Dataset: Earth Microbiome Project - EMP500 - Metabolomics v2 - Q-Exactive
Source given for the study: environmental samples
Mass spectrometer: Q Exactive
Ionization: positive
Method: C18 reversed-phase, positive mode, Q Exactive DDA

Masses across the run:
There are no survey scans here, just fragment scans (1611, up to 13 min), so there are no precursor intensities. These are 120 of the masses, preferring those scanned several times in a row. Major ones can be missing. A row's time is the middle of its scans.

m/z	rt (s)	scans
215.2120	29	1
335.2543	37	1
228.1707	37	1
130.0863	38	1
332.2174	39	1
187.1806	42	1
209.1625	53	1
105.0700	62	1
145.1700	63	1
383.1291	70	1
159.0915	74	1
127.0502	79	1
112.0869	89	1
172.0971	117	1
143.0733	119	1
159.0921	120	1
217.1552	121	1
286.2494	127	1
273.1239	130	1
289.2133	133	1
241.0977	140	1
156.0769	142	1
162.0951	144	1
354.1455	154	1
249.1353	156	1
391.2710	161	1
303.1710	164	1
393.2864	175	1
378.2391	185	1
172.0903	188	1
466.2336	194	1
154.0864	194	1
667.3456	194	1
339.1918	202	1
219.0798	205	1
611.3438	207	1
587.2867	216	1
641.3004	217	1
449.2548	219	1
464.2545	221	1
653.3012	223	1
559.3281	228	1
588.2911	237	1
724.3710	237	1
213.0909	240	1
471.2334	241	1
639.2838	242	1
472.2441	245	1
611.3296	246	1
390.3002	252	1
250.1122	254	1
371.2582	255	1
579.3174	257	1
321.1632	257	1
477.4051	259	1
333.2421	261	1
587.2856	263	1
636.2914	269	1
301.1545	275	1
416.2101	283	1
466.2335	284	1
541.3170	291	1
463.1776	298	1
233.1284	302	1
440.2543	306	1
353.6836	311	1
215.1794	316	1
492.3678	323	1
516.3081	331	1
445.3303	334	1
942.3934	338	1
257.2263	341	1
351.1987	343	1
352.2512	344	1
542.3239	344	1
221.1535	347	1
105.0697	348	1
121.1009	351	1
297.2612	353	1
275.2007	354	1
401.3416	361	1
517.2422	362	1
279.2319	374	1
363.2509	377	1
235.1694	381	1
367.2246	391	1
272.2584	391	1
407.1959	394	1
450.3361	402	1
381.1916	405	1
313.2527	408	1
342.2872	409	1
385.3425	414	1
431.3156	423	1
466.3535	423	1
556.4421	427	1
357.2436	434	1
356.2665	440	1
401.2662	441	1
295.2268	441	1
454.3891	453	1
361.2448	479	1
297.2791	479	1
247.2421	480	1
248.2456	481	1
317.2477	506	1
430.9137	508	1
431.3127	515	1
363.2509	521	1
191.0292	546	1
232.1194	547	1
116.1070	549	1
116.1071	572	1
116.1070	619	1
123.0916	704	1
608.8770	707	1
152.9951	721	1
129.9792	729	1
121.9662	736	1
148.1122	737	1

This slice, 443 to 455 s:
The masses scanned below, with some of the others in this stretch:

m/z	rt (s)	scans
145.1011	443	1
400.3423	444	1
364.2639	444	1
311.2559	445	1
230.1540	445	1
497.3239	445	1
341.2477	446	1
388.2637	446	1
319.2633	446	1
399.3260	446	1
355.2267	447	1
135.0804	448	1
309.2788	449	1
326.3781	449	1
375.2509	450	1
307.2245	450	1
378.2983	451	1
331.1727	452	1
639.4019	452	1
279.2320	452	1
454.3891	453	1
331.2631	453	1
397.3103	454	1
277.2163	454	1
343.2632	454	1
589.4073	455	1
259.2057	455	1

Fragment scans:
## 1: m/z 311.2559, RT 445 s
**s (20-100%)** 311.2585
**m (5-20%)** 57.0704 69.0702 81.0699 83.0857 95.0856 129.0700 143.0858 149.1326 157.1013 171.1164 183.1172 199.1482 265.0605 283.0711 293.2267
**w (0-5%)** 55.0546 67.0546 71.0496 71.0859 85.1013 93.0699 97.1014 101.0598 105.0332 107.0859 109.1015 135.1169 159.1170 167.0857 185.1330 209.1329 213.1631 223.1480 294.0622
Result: Best ion formula, uncertain: C19H35O3+.
Peaks:
- 55.0546 C4H7+
- 57.0704 C4H9+
- 67.0546 C5H7+
- 69.0702 C5H9+
- 71.0496 C4H7O+
- 71.0859 C5H11+
- 81.0699 C6H9+
- 83.0857 C6H11+
- 85.1013 C6H13+
- 93.0699 C7H9+
- 95.0856 C7H11+
- 97.1014 C7H13+
- 101.0598 C5H9O2+
- 105.0332 C7H5O+
- 107.0859 C8H11+
- 109.1015 C8H13+
- 129.0700 C10H9+
- 135.1169 C10H15+ (loss of C9H20O3)
- 143.0858 C11H11+
- 149.1326 C11H17+ (loss of C8H18O3)
- 157.1013 C12H13+
- 159.1170 C12H15+
- 171.1164 C13H15+
- 213.1631 C16H21+
- 311.2585 C19H35O3+ precursor

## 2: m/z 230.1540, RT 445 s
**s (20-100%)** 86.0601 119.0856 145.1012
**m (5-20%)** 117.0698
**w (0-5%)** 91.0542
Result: Ion formula C15H20NO+; adduct and structure open.
Peaks:
- 86.0601 C4H8NO+ (loss of C11H12)
- 117.0698 C9H9+ (loss of C6H11NO)
- 119.0856 C9H11+ (loss of C6H9NO)
- 145.1012 C11H13+ (loss of C4H7NO)

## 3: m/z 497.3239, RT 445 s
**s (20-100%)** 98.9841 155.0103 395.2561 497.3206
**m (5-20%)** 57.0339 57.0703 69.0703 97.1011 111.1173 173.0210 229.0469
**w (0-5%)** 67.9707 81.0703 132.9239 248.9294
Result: Lipid LPG O-18:1 (C24H49O8P, [M+H]+); chains and positions are not fixed.
Peaks:
- 57.0339 C3H5O+
- 57.0703 C4H9+
- 69.0703 C5H9+
- 97.1011 C7H13+
- 98.9841 H4O4P+
- 111.1173 C8H15+
- 155.0103 C3H8O5P+
- 173.0210 C3H10O6P+
- 229.0469 C6H14O7P+
- 395.2561 C19H40O6P+ (loss of C5H10O2)
- 497.3206 C24H50O8P+ precursor

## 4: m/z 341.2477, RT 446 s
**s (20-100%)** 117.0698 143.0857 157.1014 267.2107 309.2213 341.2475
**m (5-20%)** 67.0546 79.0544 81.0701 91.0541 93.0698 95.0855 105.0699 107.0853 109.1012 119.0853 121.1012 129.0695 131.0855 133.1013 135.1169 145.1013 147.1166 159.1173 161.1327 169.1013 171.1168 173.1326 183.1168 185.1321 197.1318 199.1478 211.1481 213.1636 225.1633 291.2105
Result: Ion formula C23H33O2+; adduct and structure open.
Peaks:
- 67.0546 C5H7+
- 79.0544 C6H7+
- 81.0701 C6H9+
- 91.0541 C7H7+
- 93.0698 C7H9+
- 95.0855 C7H11+
- 105.0699 C8H9+
- 107.0853 C8H11+
- 109.1012 C8H13+
- 117.0698 C9H9+
- 119.0853 C9H11+
- 121.1012 C9H13+
- 129.0695 C10H9+
- 131.0855 C10H11+
- 133.1013 C10H13+
- 135.1169 C10H15+
- 143.0857 C11H11+ (loss of C12H22O2)
- 145.1013 C11H13+ (loss of C12H20O2)
- 147.1166 C11H15+ (loss of C12H18O2)
- 157.1014 C12H13+ (loss of C11H20O2)
- 159.1173 C12H15+ (loss of C11H18O2)
- 161.1327 C12H17+ (loss of C11H16O2)
- 169.1013 C13H13+ (loss of C10H20O2)
- 171.1168 C13H15+ (loss of C10H18O2)
- 173.1326 C13H17+ (loss of C10H16O2)
- 183.1168 C14H15+ (loss of C9H18O2)
- 185.1321 C14H17+ (loss of C9H16O2)
- 197.1318 C15H17+ (loss of C8H16O2)
- 199.1478 C15H19+ (loss of C8H14O2)
- 211.1481 C16H19+ (loss of C7H14O2)
- 213.1636 C16H21+ (loss of C7H12O2)
- 225.1633 C17H21+ (loss of C6H12O2)
- 267.2107 C20H27+ (loss of C3H6O2)
- 291.2105 C22H27+
- 309.2213 C22H29O+ (loss of CH4O)
- 341.2475 C23H33O2+ precursor

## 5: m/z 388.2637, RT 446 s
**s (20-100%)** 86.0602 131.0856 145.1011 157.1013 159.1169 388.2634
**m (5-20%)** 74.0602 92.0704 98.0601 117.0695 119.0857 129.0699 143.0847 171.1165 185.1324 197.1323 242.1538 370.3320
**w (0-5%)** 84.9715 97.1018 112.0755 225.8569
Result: Ion formula C27H34NO+; adduct and structure open.
Peaks:
- 74.0602 C3H8NO+
- 86.0602 C4H8NO+
- 98.0601 C5H8NO+
- 117.0695 C9H9+
- 119.0857 C9H11+
- 129.0699 C10H9+
- 131.0856 C10H11+
- 143.0847 C11H11+
- 145.1011 C11H13+
- 157.1013 C12H13+
- 159.1169 C12H15+
- 171.1165 C13H15+
- 185.1324 C14H17+
- 197.1323 C15H17+ (loss of C12H17NO)
- 242.1538 C16H20NO+ (loss of C11H14)
- 388.2634 C27H34NO+ precursor

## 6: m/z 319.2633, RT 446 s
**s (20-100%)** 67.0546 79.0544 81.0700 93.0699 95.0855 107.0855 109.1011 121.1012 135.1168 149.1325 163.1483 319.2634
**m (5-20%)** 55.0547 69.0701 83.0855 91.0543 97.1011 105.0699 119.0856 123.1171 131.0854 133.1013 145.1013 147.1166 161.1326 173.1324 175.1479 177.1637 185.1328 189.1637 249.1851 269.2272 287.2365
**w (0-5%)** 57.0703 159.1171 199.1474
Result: Ion formula C21H35O2+; adduct and structure open.
Peaks:
- 55.0547 C4H7+
- 57.0703 C4H9+
- 67.0546 C5H7+
- 69.0701 C5H9+
- 79.0544 C6H7+
- 81.0700 C6H9+
- 83.0855 C6H11+
- 91.0543 C7H7+
- 93.0699 C7H9+
- 95.0855 C7H11+
- 97.1011 C7H13+
- 105.0699 C8H9+
- 107.0855 C8H11+
- 109.1011 C8H13+
- 119.0856 C9H11+
- 121.1012 C9H13+ (loss of C12H22O2)
- 123.1171 C9H15+ (loss of C12H20O2)
- 131.0854 C10H11+ (loss of C11H24O2)
- 133.1013 C10H13+ (loss of C11H22O2)
- 135.1168 C10H15+ (loss of C11H20O2)
- 145.1013 C11H13+ (loss of C10H22O2)
- 147.1166 C11H15+ (loss of C10H20O2)
- 149.1325 C11H17+ (loss of C10H18O2)
- 159.1171 C12H15+ (loss of C9H20O2)
- 161.1326 C12H17+ (loss of C9H18O2)
- 163.1483 C12H19+ (loss of C9H16O2)
- 173.1324 C13H17+ (loss of C8H18O2)
- 175.1479 C13H19+ (loss of C8H16O2)
- 177.1637 C13H21+ (loss of C8H14O2)
- 189.1637 C14H21+ (loss of C7H14O2)
- 249.1851 C16H25O2+ (loss of C5H10)
- 269.2272 C20H29+
- 287.2365 C20H31O+ (loss of CH4O)
- 319.2634 C21H35O2+ precursor

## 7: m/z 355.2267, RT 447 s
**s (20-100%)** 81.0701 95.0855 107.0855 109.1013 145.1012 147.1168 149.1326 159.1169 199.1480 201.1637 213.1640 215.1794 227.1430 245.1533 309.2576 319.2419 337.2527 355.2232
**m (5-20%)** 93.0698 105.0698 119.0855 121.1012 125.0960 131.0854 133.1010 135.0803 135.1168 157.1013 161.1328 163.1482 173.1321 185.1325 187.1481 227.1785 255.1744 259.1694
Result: Ion formula C23H31O3+; adduct and structure open. A better scan would help confirm this.
Peaks:
- 81.0701 C6H9+
- 93.0698 C7H9+
- 95.0855 C7H11+
- 105.0698 C8H9+
- 107.0855 C8H11+
- 109.1013 C8H13+
- 119.0855 C9H11+
- 121.1012 C9H13+
- 125.0960 C8H13O+
- 131.0854 C10H11+
- 133.1010 C10H13+
- 135.0803 C9H11O+
- 135.1168 C10H15+
- 145.1012 C11H13+
- 147.1168 C11H15+
- 149.1326 C11H17+
- 157.1013 C12H13+ (loss of C11H18O3)
- 159.1169 C12H15+ (loss of C11H16O3)
- 161.1328 C12H17+ (loss of C11H14O3)
- 163.1482 C12H19+ (loss of C11H12O3)
- 173.1321 C13H17+ (loss of C10H14O3)
- 185.1325 C14H17+ (loss of C9H14O3)
- 187.1481 C14H19+ (loss of C9H12O3)
- 199.1480 C15H19+ (loss of C8H12O3)
- 201.1637 C15H21+ (loss of C8H10O3)
- 213.1640 C16H21+ (loss of C7H10O3)
- 215.1794 C16H23+ (loss of C7H8O3)
- 227.1430 C16H19O+ (loss of C7H12O2)
- 227.1785 C17H23+ (loss of C6H8O3)
- 245.1533 C16H21O2+ (loss of C7H10O)
- 255.1744 C18H23O+ (loss of C5H8O2)
- 259.1694 C17H23O2+ (loss of C6H8O)
- 355.2232 C23H31O3+ precursor

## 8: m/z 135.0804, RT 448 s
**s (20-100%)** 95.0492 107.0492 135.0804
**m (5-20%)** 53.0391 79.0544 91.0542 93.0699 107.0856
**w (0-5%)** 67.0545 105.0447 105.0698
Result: Ion formula C9H11O+; adduct and structure open.
Peaks:
- 53.0391 C4H5+ (loss of C5H6O)
- 79.0544 C6H7+ (loss of C3H4O)
- 91.0542 C7H7+ (loss of C2H4O)
- 93.0699 C7H9+ (loss of C2H2O)
- 95.0492 C6H7O+ (loss of C3H4)
- 107.0492 C7H7O+ (loss of C2H4)
- 107.0856 C8H11+ (loss of CO)
- 135.0804 C9H11O+ precursor

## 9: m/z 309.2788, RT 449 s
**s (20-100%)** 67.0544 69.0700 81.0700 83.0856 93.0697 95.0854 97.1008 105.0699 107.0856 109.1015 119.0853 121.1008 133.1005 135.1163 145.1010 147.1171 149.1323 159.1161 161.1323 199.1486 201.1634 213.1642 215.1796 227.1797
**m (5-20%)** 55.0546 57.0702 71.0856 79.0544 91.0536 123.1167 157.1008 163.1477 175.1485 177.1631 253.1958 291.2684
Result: Ion formula C20H37O2+; adduct and structure open.
Peaks:
- 55.0546 C4H7+
- 57.0702 C4H9+
- 67.0544 C5H7+
- 69.0700 C5H9+
- 71.0856 C5H11+
- 79.0544 C6H7+
- 81.0700 C6H9+
- 83.0856 C6H11+
- 91.0536 C7H7+
- 93.0697 C7H9+
- 95.0854 C7H11+
- 97.1008 C7H13+
- 105.0699 C8H9+
- 107.0856 C8H11+
- 109.1015 C8H13+
- 119.0853 C9H11+
- 121.1008 C9H13+ (loss of C11H24O2)
- 123.1167 C9H15+ (loss of C11H22O2)
- 133.1005 C10H13+
- 135.1163 C10H15+ (loss of C10H22O2)
- 145.1010 C11H13+
- 147.1171 C11H15+
- 149.1323 C11H17+ (loss of C9H20O2)
- 159.1161 C12H15+
- 161.1323 C12H17+
- 163.1477 C12H19+ (loss of C8H18O2)
- 177.1631 C13H21+ (loss of C7H16O2)
- 291.2684 C20H35O+ (loss of H2O)

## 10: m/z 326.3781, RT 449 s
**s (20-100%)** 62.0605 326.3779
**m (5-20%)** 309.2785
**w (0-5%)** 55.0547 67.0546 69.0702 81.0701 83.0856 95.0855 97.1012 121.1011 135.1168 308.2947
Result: Ion formula C22H48N+; adduct and structure open. A better scan would help confirm this. Much of the strong signal is not assigned to this ion.

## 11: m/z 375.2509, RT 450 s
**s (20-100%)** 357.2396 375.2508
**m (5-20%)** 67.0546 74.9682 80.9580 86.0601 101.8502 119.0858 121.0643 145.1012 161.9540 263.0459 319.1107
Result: Best ion formula, uncertain: C21H36NaO4+.
Chance of each structure for C21H36O4 [M+Na]+:
- CCCCCC(C)(O)C=CC1CCC(=O)C1CCCCCCC(=O)O, p=0.23
- CCCCCC(C)(O)C=CC1CCC(O)C1CC=CCCCC(=O)O, p=0.04
- not listed, p=0.73
Peaks:
- 67.0546 C5H7+
- 119.0858 C9H11+
- 121.0643 C8H9O+
- 145.1012 C11H13+
- 357.2396 C21H34NaO3+ (loss of H2O)
- 375.2508 C21H36NaO4+ precursor

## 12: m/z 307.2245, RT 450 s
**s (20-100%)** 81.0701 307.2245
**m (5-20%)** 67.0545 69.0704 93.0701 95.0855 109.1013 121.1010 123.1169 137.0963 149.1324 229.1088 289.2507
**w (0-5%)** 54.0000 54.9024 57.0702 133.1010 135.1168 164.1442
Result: Ion formula C17H32NaO3+; adduct and structure open. Another ion of the same compound would help confirm this.
Peaks:
- 57.0702 C4H9+
- 67.0545 C5H7+
- 69.0704 C5H9+
- 81.0701 C6H9+
- 93.0701 C7H9+
- 95.0855 C7H11+
- 109.1013 C8H13+ (loss of C9H19NaO3)
- 121.1010 C9H13+
- 123.1169 C9H15+ (loss of C8H17NaO3)
- 133.1010 C10H13+
- 135.1168 C10H15+
- 137.0963 C9H13O+
- 149.1324 C11H17+
- 307.2245 C17H32NaO3+ precursor

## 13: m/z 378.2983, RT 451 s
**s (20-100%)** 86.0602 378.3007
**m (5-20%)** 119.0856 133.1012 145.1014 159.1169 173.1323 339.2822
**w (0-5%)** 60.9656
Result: Best ion formula, uncertain: C23H40NO3+.
Peaks:
- 86.0602 C4H8NO+
- 119.0856 C9H11+
- 133.1012 C10H13+
- 145.1014 C11H13+
- 159.1169 C12H15+
- 173.1323 C13H17+
- 378.3007 C23H40NO3+ precursor

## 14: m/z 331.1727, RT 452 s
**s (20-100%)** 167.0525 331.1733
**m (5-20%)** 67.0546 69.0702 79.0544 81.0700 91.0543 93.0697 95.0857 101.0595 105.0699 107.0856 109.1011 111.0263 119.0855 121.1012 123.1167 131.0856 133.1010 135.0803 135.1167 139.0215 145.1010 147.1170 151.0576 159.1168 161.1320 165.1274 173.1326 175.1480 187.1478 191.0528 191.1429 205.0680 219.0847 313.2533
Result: Best ion formula, uncertain: C20H27O2S+.
Peaks:
- 67.0546 C5H7+
- 69.0702 C5H9+
- 79.0544 C6H7+
- 81.0700 C6H9+
- 91.0543 C7H7+
- 93.0697 C7H9+
- 95.0857 C7H11+
- 101.0595 C5H9O2+
- 105.0699 C8H9+
- 107.0856 C8H11+
- 109.1011 C8H13+
- 111.0263 C6H7S+
- 119.0855 C9H11+
- 121.1012 C9H13+
- 123.1167 C9H15+
- 131.0856 C10H11+
- 133.1010 C10H13+ (loss of C10H14O2S)
- 135.0803 C9H11O+ (loss of C11H16OS)
- 135.1167 C10H15+ (loss of C10H12O2S)
- 139.0215 C7H7OS+ (loss of C13H20O)
- 145.1010 C11H13+ (loss of C9H14O2S)
- 147.1170 C11H15+ (loss of C9H12O2S)
- 151.0576 C9H11S+ (loss of C11H16O2)
- 159.1168 C12H15+ (loss of C8H12O2S)
- 161.1320 C12H17+ (loss of C8H10O2S)
- 165.1274 C11H17O+ (loss of C9H10OS)
- 167.0525 C9H11OS+ (loss of C11H16O)
- 173.1326 C13H17+ (loss of C7H10O2S)
- 175.1480 C13H19+ (loss of C7H8O2S)
- 187.1478 C14H19+ (loss of C6H8O2S)
- 191.0528 C11H11OS+ (loss of C9H16O)
- 191.1429 C13H19O+ (loss of C7H8OS)
- 205.0680 C12H13OS+ (loss of C8H14O)
- 219.0847 C13H15OS+ (loss of C7H12O)
- 331.1733 C20H27O2S+ precursor

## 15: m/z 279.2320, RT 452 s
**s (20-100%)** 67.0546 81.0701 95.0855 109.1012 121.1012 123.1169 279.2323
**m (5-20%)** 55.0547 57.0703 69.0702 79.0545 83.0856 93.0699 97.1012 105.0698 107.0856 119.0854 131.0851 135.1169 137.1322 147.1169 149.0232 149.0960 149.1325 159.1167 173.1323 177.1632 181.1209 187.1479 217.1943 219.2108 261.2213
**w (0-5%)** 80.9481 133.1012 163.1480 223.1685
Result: Ion formula C18H31O2+; adduct and structure open.
Peaks:
- 55.0547 C4H7+
- 57.0703 C4H9+
- 67.0546 C5H7+
- 69.0702 C5H9+
- 79.0545 C6H7+
- 81.0701 C6H9+ (loss of C12H22O2)
- 83.0856 C6H11+ (loss of C12H20O2)
- 93.0699 C7H9+ (loss of C11H22O2)
- 95.0855 C7H11+ (loss of C11H20O2)
- 97.1012 C7H13+ (loss of C11H18O2)
- 105.0698 C8H9+ (loss of C10H22O2)
- 107.0856 C8H11+ (loss of C10H20O2)
- 109.1012 C8H13+ (loss of C10H18O2)
- 119.0854 C9H11+ (loss of C9H20O2)
- 121.1012 C9H13+ (loss of C9H18O2)
- 123.1169 C9H15+ (loss of C9H16O2)
- 131.0851 C10H11+
- 133.1012 C10H13+ (loss of C8H18O2)
- 135.1169 C10H15+ (loss of C8H16O2)
- 137.1322 C10H17+ (loss of C8H14O2)
- 147.1169 C11H15+ (loss of C7H16O2)
- 149.0960 C10H13O+ (loss of C8H18O)
- 149.1325 C11H17+ (loss of C7H14O2)
- 163.1480 C12H19+ (loss of C6H12O2)
- 177.1632 C13H21+ (loss of C5H10O2)
- 217.1943 C16H25+ (loss of C2H6O2)
- 219.2108 C16H27+ (loss of C2H4O2)
- 223.1685 C14H23O2+ (loss of C4H8)
- 261.2213 C18H29O+ (loss of H2O)
- 279.2323 C18H31O2+ precursor

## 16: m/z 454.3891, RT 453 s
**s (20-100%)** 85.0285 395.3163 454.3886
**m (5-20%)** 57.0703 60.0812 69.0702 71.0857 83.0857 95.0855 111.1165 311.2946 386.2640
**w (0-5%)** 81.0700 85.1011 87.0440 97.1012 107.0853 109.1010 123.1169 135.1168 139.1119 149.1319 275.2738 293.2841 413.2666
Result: Level 3: CAR 20:1 | C27H51NO4 | [M+H]+.
Peaks:
- 57.0703 C4H9+
- 60.0812 C3H10N+
- 69.0702 C5H9+
- 71.0857 C5H11+
- 81.0700 C6H9+
- 83.0857 C6H11+
- 85.0285 C4H5O2+
- 95.0855 C7H11+
- 97.1012 C7H13+
- 111.1165 C8H15+
- 311.2946 C20H39O2+ (loss of C7H13NO2)
- 395.3163 C24H43O4+ (loss of C3H9N)
- 454.3886 C27H52NO4+ precursor

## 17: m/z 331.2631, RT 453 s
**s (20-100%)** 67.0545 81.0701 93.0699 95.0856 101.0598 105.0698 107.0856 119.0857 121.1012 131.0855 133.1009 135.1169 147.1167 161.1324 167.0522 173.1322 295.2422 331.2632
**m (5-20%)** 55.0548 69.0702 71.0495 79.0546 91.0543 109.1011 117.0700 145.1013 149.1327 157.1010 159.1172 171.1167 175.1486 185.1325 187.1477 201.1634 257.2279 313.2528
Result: Tentatively the lipid FA 22:4;O (C22H36O3, [M+H-H2O]+).
Peaks:
- 55.0548 C4H7+
- 67.0545 C5H7+
- 69.0702 C5H9+
- 71.0495 C4H7O+
- 79.0546 C6H7+
- 81.0701 C6H9+
- 91.0543 C7H7+
- 93.0699 C7H9+
- 95.0856 C7H11+
- 101.0598 C5H9O2+
- 105.0698 C8H9+
- 107.0856 C8H11+
- 109.1011 C8H13+
- 117.0700 C9H9+
- 119.0857 C9H11+
- 121.1012 C9H13+
- 131.0855 C10H11+
- 133.1009 C10H13+ (loss of C12H22O2)
- 135.1169 C10H15+ (loss of C12H20O2)
- 145.1013 C11H13+ (loss of C11H22O2)
- 147.1167 C11H15+ (loss of C11H20O2)
- 149.1327 C11H17+ (loss of C11H18O2)
- 157.1010 C12H13+ (loss of C10H22O2)
- 159.1172 C12H15+ (loss of C10H20O2)
- 161.1324 C12H17+ (loss of C10H18O2)
- 171.1167 C13H15+ (loss of C9H20O2)
- 173.1322 C13H17+ (loss of C9H18O2)
- 175.1486 C13H19+ (loss of C9H16O2)
- 185.1325 C14H17+ (loss of C8H18O2)
- 187.1477 C14H19+ (loss of C8H16O2)
- 201.1634 C15H21+ (loss of C7H14O2)
- 295.2422 C22H31+ (loss of 2 H2O)
- 313.2528 C22H33O+ (loss of H2O)
- 331.2632 C22H35O2+ precursor

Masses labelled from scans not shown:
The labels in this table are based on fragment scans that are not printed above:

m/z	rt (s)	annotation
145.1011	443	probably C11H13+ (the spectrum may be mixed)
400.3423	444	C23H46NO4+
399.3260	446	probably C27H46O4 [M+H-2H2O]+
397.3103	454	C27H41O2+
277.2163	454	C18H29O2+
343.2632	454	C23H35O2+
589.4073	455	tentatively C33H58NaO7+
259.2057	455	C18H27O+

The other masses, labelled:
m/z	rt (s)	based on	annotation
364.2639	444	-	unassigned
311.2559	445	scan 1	tentatively C19H35O3+
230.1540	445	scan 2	C15H20NO+
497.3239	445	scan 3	LPG O-18:1, C24H49O8P [M+H]+
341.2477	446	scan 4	C23H33O2+
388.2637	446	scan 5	C27H34NO+
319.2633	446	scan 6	C21H35O2+
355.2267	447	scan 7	probably C23H31O3+
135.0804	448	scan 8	C9H11O+
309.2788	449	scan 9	C20H37O2+
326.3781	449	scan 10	probably C22H48N+ (the spectrum may be mixed)
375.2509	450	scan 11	tentatively C21H36NaO4+
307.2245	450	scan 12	probably C17H32NaO3+
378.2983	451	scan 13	tentatively C23H40NO3+
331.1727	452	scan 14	tentatively C20H27O2S+
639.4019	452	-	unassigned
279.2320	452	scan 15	C18H31O2+
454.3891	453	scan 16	CAR 20:1, C27H51NO4 [M+H]+
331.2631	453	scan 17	tentatively FA 22:4;O, C22H36O3 [M+H-H2O]+